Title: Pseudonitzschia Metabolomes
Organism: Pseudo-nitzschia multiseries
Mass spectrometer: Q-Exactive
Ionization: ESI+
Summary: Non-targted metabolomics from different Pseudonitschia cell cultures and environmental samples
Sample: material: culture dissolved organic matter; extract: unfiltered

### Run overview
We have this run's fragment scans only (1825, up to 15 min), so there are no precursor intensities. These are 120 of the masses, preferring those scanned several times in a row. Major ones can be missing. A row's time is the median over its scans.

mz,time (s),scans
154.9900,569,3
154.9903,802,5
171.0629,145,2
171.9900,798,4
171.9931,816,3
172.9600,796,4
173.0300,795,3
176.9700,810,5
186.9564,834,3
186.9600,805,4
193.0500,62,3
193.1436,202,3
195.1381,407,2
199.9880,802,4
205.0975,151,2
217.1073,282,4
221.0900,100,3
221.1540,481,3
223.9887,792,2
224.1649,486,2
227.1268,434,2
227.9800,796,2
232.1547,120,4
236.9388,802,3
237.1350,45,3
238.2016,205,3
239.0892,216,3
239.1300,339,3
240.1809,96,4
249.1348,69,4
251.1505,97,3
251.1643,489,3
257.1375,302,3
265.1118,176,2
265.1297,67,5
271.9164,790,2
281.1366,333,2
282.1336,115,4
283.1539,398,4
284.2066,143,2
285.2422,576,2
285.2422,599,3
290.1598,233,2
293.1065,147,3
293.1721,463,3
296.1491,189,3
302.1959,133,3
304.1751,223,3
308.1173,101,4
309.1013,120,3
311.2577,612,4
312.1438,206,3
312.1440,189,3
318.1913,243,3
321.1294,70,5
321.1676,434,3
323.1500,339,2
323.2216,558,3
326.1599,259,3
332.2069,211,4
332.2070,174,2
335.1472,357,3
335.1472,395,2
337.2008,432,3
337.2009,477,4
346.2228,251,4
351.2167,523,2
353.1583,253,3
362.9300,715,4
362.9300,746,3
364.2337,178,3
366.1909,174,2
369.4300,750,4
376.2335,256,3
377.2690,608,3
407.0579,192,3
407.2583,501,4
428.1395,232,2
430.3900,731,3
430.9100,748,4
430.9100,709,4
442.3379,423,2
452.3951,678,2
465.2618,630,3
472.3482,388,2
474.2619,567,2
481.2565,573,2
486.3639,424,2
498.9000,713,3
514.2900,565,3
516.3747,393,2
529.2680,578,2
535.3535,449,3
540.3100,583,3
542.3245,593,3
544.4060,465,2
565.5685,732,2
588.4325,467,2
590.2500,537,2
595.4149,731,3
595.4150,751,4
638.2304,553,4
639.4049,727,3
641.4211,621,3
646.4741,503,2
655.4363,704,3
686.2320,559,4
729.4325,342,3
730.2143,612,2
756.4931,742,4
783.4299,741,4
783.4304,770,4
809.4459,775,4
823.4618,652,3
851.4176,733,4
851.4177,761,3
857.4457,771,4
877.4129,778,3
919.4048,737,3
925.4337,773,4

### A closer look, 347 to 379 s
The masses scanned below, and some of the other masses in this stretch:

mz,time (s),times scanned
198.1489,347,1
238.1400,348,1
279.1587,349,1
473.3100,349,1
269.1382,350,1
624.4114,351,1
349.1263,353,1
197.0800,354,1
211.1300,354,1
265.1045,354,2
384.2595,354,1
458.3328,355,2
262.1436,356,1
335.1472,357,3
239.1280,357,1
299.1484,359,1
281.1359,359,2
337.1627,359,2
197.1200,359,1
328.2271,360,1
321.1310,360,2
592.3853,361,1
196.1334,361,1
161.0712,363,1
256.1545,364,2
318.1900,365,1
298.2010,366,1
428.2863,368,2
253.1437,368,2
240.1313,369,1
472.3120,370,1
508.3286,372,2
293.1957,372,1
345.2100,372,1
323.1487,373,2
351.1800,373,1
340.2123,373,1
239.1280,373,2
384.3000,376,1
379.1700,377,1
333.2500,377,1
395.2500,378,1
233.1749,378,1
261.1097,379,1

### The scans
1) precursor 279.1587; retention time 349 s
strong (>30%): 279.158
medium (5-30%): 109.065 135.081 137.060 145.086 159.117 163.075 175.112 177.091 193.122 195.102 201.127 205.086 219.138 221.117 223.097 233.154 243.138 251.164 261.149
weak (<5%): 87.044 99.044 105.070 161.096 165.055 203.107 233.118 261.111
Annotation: The ion is C16H23O4+.
Annotated peaks: 87.044 C4H7O2+; 99.044 C5H7O2+; 105.070 C8H9+; 109.065 C7H9O+; 135.081 C9H11O+; 137.060 C8H9O2+; 145.086 C7H13O3+; 159.117 C12H15+; 161.096 C11H13O+; 163.075 C10H11O2+; 165.055 C9H9O3+; 175.112 C12H15O+; 177.091 C11H13O2+; 193.122 C12H17O2+ loss of C4H6O2; 195.102 C11H15O3+ loss of C5H8O; 201.127 C14H17O+ loss of C2H6O3; 203.107 C13H15O2+ loss of C3H8O2; 205.086 C12H13O3+ loss of C4H10O; 219.138 C14H19O2+ loss of C2H4O2; 223.097 C12H15O4+ loss of C4H8; 233.118 C14H17O3+ loss of C2H6O; 233.154 C15H21O2+ loss of CH2O2; 243.138 C16H19O2+ loss of 2 H2O; 251.164 C15H23O3+ loss of CO; 261.149 C16H21O3+ loss of H2O; 279.158 precursor

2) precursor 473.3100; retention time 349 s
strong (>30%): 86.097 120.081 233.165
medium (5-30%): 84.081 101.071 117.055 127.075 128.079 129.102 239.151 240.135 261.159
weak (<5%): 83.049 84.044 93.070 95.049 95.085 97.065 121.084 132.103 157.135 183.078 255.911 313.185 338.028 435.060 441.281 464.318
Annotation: By mass alone: 120.081 C8H10N+, 117.055 C5H9O3+, 101.071 C4H9N2O+, 86.097 C5H12N+, 84.081 C5H10N+. Often a marker: 120.081 (phenylalanine immonium), 86.097 (leucine or isoleucine immonium), 84.081 (lysine or pipecolate immonium); isomers are possible.

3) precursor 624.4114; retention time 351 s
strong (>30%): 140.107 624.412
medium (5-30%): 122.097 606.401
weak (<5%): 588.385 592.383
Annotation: C34H58NO9+ fits the precursor's mass; [M+H]+ of C34H57NO9. Structure not assigned.
Annotated peaks: 122.097 C8H12N+; 140.107 C8H14NO+; 606.401 C34H56NO8+ loss of H2O; 624.412 precursor

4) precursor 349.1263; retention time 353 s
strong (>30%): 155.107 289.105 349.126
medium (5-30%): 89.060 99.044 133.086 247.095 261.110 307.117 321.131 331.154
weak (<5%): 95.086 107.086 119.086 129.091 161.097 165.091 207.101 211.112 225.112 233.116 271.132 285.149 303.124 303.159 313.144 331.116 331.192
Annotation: C16H22NaO7+; most likely C16H22O7 as [M+Na]+. No structure assigned.
Annotated peaks: 89.060 C4H9O2+; 95.086 C7H11+; 99.044 C5H7O2+; 107.086 C8H11+; 119.086 C9H11+; 129.091 C7H13O2+; 133.086 C6H13O3+; 155.107 C9H15O2+; 161.097 C11H13O+; 165.091 C10H13O2+; 207.101 C12H15O3+; 211.112 C15H15O+; 225.112 C12H17O4+; 247.095 C12H16NaO4+; 261.110 C13H18NaO4+ loss of C3H4O3; 289.105 C14H18NaO5+ loss of C2H4O2; 307.117 C14H20NaO6+ loss of C2H2O; 321.131 C15H22NaO6+ loss of CO; 331.116 C16H20NaO6+ loss of H2O; 349.126 precursor

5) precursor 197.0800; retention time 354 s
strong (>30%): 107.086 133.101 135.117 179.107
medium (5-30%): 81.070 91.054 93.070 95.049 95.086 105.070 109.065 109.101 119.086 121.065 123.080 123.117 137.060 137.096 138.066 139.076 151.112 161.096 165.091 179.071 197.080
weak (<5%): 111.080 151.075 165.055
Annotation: Losses from the precursor: C2H4O2 to 137.060, C2H2O3 to 123.080. By mass alone: 138.066 C6H8N3O+, 137.096 C9H13O+, 123.080 C8H11O+, 121.065 C8H9O+, 119.086 C9H11+, 109.101 C8H13+, 109.065 C7H9O+, 107.086 C8H11+, 105.070 C8H9+, 95.086 C7H11+, 95.049 C6H7O+, 93.070 C7H9+, 91.054 C7H7+, 81.070 C6H9+.

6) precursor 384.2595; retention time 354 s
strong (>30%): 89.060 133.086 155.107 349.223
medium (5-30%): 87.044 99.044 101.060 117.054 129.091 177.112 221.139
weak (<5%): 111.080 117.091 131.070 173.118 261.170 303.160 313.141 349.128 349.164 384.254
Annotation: C17H38NO8+; most likely C17H34O8 as [M+NH4]+. No structure assigned.
Annotated peaks: 87.044 C4H7O2+; 89.060 C4H9O2+; 99.044 C5H7O2+; 101.060 C5H9O2+; 117.054 C5H9O3+; 129.091 C7H13O2+; 133.086 C6H13O3+; 155.107 C9H15O2+; 173.118 C9H17O3+; 177.112 C8H17O4+; 221.139 C10H21O5+; 349.223 C17H33O7+ loss of H2O + NH3

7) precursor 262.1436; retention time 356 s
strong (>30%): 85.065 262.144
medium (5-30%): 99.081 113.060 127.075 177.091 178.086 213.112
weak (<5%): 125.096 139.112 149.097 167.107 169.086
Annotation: The ion is C15H20NO3+.
Annotated peaks: 85.065 C5H9O+; 99.081 C6H11O+; 113.060 C6H9O2+; 127.075 C7H11O2+; 167.107 C10H15O2+ loss of C5H5NO; 169.086 C9H13O3+ loss of C6H7N; 177.091 C11H13O2+ loss of C4H7NO; 178.086 C10H12NO2+ loss of C5H8O; 262.144 precursor

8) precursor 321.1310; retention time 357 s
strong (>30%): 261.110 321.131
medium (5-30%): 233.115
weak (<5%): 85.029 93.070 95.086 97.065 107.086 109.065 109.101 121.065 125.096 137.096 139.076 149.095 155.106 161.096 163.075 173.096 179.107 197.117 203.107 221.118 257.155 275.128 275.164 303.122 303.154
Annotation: C15H22NaO6+; most likely C15H22O6 as [M+Na]+. No structure assigned.
Annotated peaks: 95.086 C7H11+; 97.065 C6H9O+; 125.096 C8H13O+; 137.096 C9H13O+; 161.096 C11H13O+; 163.075 C10H11O2+; 179.107 C11H15O2+; 233.115 C12H18NaO3+ loss of C3H4O3; 261.110 C13H18NaO4+ loss of C2H4O2; 321.131 precursor

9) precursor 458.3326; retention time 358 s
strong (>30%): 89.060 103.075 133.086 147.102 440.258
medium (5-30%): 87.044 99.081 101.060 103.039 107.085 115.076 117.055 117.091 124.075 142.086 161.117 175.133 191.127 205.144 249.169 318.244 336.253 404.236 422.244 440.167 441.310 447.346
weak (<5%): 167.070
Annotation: The ion is C21H48NO9+. Likely class: Organooxygen compounds.
Annotated peaks: 87.044 C4H7O2+; 89.060 C4H9O2+; 99.081 C6H11O+; 101.060 C5H9O2+; 103.039 C4H7O3+; 103.075 C5H11O2+; 107.085 C8H11+; 115.076 C6H11O2+; 117.055 C5H9O3+; 117.091 C6H13O2+; 133.086 C6H13O3+; 147.102 C7H15O3+; 161.117 C8H17O3+; 175.133 C9H19O3+; 191.127 C9H19O4+; 205.144 C10H21O4+

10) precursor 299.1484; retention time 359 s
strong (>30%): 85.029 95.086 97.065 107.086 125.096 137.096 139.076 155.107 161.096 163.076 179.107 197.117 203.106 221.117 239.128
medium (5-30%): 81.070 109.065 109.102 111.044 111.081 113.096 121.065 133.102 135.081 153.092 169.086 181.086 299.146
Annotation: Appears at about the same time as scan 8, and together they fit one molecule, C15H22O6, as [M+Na]+ there and [M+H]+ here. That would make the ion C15H23O6+.
Annotated peaks: 81.070 C6H9+; 85.029 C4H5O2+; 95.086 C7H11+; 97.065 C6H9O+; 107.086 C8H11+; 109.065 C7H9O+; 109.102 C8H13+; 111.044 C6H7O2+; 111.081 C7H11O+; 113.096 C7H13O+; 121.065 C8H9O+; 125.096 C8H13O+; 133.102 C10H13+; 135.081 C9H11O+; 137.096 C9H13O+; 139.076 C8H11O2+; 153.092 C9H13O2+; 155.107 C9H15O2+; 161.096 C11H13O+; 163.076 C10H11O2+; 169.086 C9H13O3+; 179.107 C11H15O2+; 181.086 C10H13O3+; 197.117 C11H17O3+; 203.106 C13H15O2+; 221.117 C13H17O3+ loss of C2H6O3; 239.128 C13H19O4+ loss of C2H4O2

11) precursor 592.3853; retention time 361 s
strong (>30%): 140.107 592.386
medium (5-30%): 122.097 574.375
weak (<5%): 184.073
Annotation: The ion is C33H54NO8+.
Annotated peaks: 122.097 C8H12N+; 140.107 C8H14NO+; 574.375 C33H52NO7+ loss of H2O; 592.386 precursor

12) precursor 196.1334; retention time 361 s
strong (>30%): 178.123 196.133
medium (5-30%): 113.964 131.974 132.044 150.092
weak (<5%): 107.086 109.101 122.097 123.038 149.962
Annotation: The ion is C11H18NO2+.
Annotated peaks: 150.092 C9H12NO+ loss of C2H6O; 178.123 C11H16NO+ loss of H2O; 196.133 precursor

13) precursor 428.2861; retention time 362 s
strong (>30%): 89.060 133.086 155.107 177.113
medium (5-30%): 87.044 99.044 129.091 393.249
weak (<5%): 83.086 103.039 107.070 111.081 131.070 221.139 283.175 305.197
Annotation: C19H42NO9+; most likely C19H38O9 as [M+NH4]+. No structure assigned.
Annotated peaks: 87.044 C4H7O2+; 89.060 C4H9O2+; 99.044 C5H7O2+; 129.091 C7H13O2+; 133.086 C6H13O3+; 155.107 C9H15O2+; 177.113 C8H17O4+; 283.175 C12H27O7+; 393.249 C19H37O8+ loss of H2O + NH3

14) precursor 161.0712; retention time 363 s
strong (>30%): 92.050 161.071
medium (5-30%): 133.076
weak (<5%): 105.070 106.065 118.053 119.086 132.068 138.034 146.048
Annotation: C9H9N2O+; most likely C9H8N2O as [M+H]+. No structure assigned.
Annotated peaks: 92.050 C6H6N+ loss of C3H3NO; 106.065 C7H8N+ loss of C2HNO; 132.068 C8H8N2+•; 133.076 C8H9N2+ loss of CO; 161.071 precursor

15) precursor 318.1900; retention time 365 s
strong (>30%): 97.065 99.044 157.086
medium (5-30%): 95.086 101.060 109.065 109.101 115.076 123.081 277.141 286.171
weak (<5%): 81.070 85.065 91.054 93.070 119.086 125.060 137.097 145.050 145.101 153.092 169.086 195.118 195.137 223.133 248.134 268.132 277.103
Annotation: By mass alone: 157.086 C8H13O3+, 123.081 C8H11O+, 115.076 C6H11O2+, 109.101 C8H13+, 109.065 C7H9O+, 101.060 C5H9O2+, 99.044 C5H7O2+, 97.065 C6H9O+, 95.086 C7H11+. Candidate ion formulas, none certain: C15H28NO6+ 0.24.

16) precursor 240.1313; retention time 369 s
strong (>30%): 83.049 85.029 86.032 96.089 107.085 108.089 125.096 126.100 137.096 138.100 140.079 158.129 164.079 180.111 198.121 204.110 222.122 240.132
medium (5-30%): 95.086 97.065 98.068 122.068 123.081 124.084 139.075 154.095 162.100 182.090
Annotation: The ion is C13H19O4+. What was isolated is the M+1 isotope of that ion.

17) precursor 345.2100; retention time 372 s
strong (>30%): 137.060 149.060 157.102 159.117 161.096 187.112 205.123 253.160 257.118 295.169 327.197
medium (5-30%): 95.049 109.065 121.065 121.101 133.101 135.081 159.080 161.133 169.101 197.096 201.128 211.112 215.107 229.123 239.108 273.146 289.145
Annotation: By mass alone: 169.101 C13H13+, 161.133 C12H17+, 159.117 C12H15+, 157.102 C12H13+, 135.081 C9H11O+, 133.101 C10H13+, 121.101 C9H13+, 121.065 C8H9O+, 109.065 C7H9O+, 95.049 C6H7O+.

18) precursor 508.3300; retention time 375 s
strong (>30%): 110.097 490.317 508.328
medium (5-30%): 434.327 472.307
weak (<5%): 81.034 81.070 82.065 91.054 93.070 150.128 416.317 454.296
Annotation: C28H46NO7+; most likely C28H45NO7 as [M+H]+. No structure assigned.
Annotated peaks: 93.070 C7H9+; 110.097 C7H12N+; 416.317 C26H42NO3+ loss of C2H4O4; 434.327 C26H44NO4+ loss of C2H2O3; 472.307 C28H42NO5+ loss of 2 H2O; 490.317 C28H44NO6+ loss of H2O; 508.328 precursor

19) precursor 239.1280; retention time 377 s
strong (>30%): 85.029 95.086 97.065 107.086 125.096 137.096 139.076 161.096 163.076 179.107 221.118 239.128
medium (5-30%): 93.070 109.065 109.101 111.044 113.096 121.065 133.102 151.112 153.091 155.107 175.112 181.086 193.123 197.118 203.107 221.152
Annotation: C13H19O4+; most likely C13H18O4 as [M+H]+. No structure assigned.
Annotated peaks: 85.029 C4H5O2+; 93.070 C7H9+; 95.086 C7H11+; 97.065 C6H9O+; 107.086 C8H11+; 109.065 C7H9O+; 109.101 C8H13+; 111.044 C6H7O2+; 113.096 C7H13O+; 121.065 C8H9O+; 125.096 C8H13O+; 133.102 C10H13+; 137.096 C9H13O+; 139.076 C8H11O2+; 151.112 C10H15O+ loss of C3H4O3; 153.091 C9H13O2+ loss of C4H6O2; 155.107 C9H15O2+ loss of C4H4O2; 161.096 C11H13O+ loss of C2H6O3; 163.076 C10H11O2+ loss of C3H8O2; 175.112 C12H15O+ loss of CH2O2 + H2O; 179.107 C11H15O2+ loss of C2H4O2; 181.086 C10H13O3+ loss of C3H6O; 193.123 C12H17O2+ loss of CH2O2; 197.118 C11H17O3+ loss of C2H2O; 203.107 C13H15O2+ loss of 2 H2O; 221.118 C13H17O3+ loss of H2O; 239.128 precursor

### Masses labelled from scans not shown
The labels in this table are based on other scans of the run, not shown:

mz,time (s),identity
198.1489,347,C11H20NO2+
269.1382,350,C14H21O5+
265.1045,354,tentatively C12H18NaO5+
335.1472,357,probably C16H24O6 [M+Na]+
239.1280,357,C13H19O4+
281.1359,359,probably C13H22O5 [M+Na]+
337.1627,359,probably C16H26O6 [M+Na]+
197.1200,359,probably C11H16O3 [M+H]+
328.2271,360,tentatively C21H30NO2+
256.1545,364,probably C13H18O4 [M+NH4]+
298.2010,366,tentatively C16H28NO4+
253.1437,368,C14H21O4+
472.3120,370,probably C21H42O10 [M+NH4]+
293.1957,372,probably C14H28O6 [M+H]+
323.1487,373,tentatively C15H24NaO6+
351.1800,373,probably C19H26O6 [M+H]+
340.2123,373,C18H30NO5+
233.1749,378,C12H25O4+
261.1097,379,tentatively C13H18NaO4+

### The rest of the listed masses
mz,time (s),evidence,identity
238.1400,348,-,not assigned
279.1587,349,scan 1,C16H23O4+
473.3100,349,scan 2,not assigned
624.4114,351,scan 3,probably C34H57NO9 [M+H]+
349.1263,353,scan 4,probably C16H22O7 [M+Na]+
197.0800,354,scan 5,not assigned
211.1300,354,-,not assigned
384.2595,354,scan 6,probably C17H34O8 [M+NH4]+
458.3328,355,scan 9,C21H48NO9+
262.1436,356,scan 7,C15H20NO3+
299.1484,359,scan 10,probably C15H22O6 [M+H]+
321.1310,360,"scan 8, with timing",probably [M+Na]+ of the molecule that gives 299.1484 (C15H22O6)
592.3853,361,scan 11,C33H54NO8+
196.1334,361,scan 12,C11H18NO2+
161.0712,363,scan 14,probably C9H8N2O [M+H]+
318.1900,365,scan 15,not assigned
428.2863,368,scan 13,probably C19H38O9 [M+NH4]+
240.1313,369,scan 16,perhaps an isotope peak of C13H19O4+
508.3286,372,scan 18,probably C28H45NO7 [M+H]+
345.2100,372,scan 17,not assigned
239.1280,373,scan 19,probably C13H18O4 [M+H]+
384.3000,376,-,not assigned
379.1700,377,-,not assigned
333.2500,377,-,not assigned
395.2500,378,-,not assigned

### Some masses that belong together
- At 359 s, 2 masses probably come from one molecule, C15H22O6: 299.1484 [M+H]+ and 321.1310 [M+Na]+.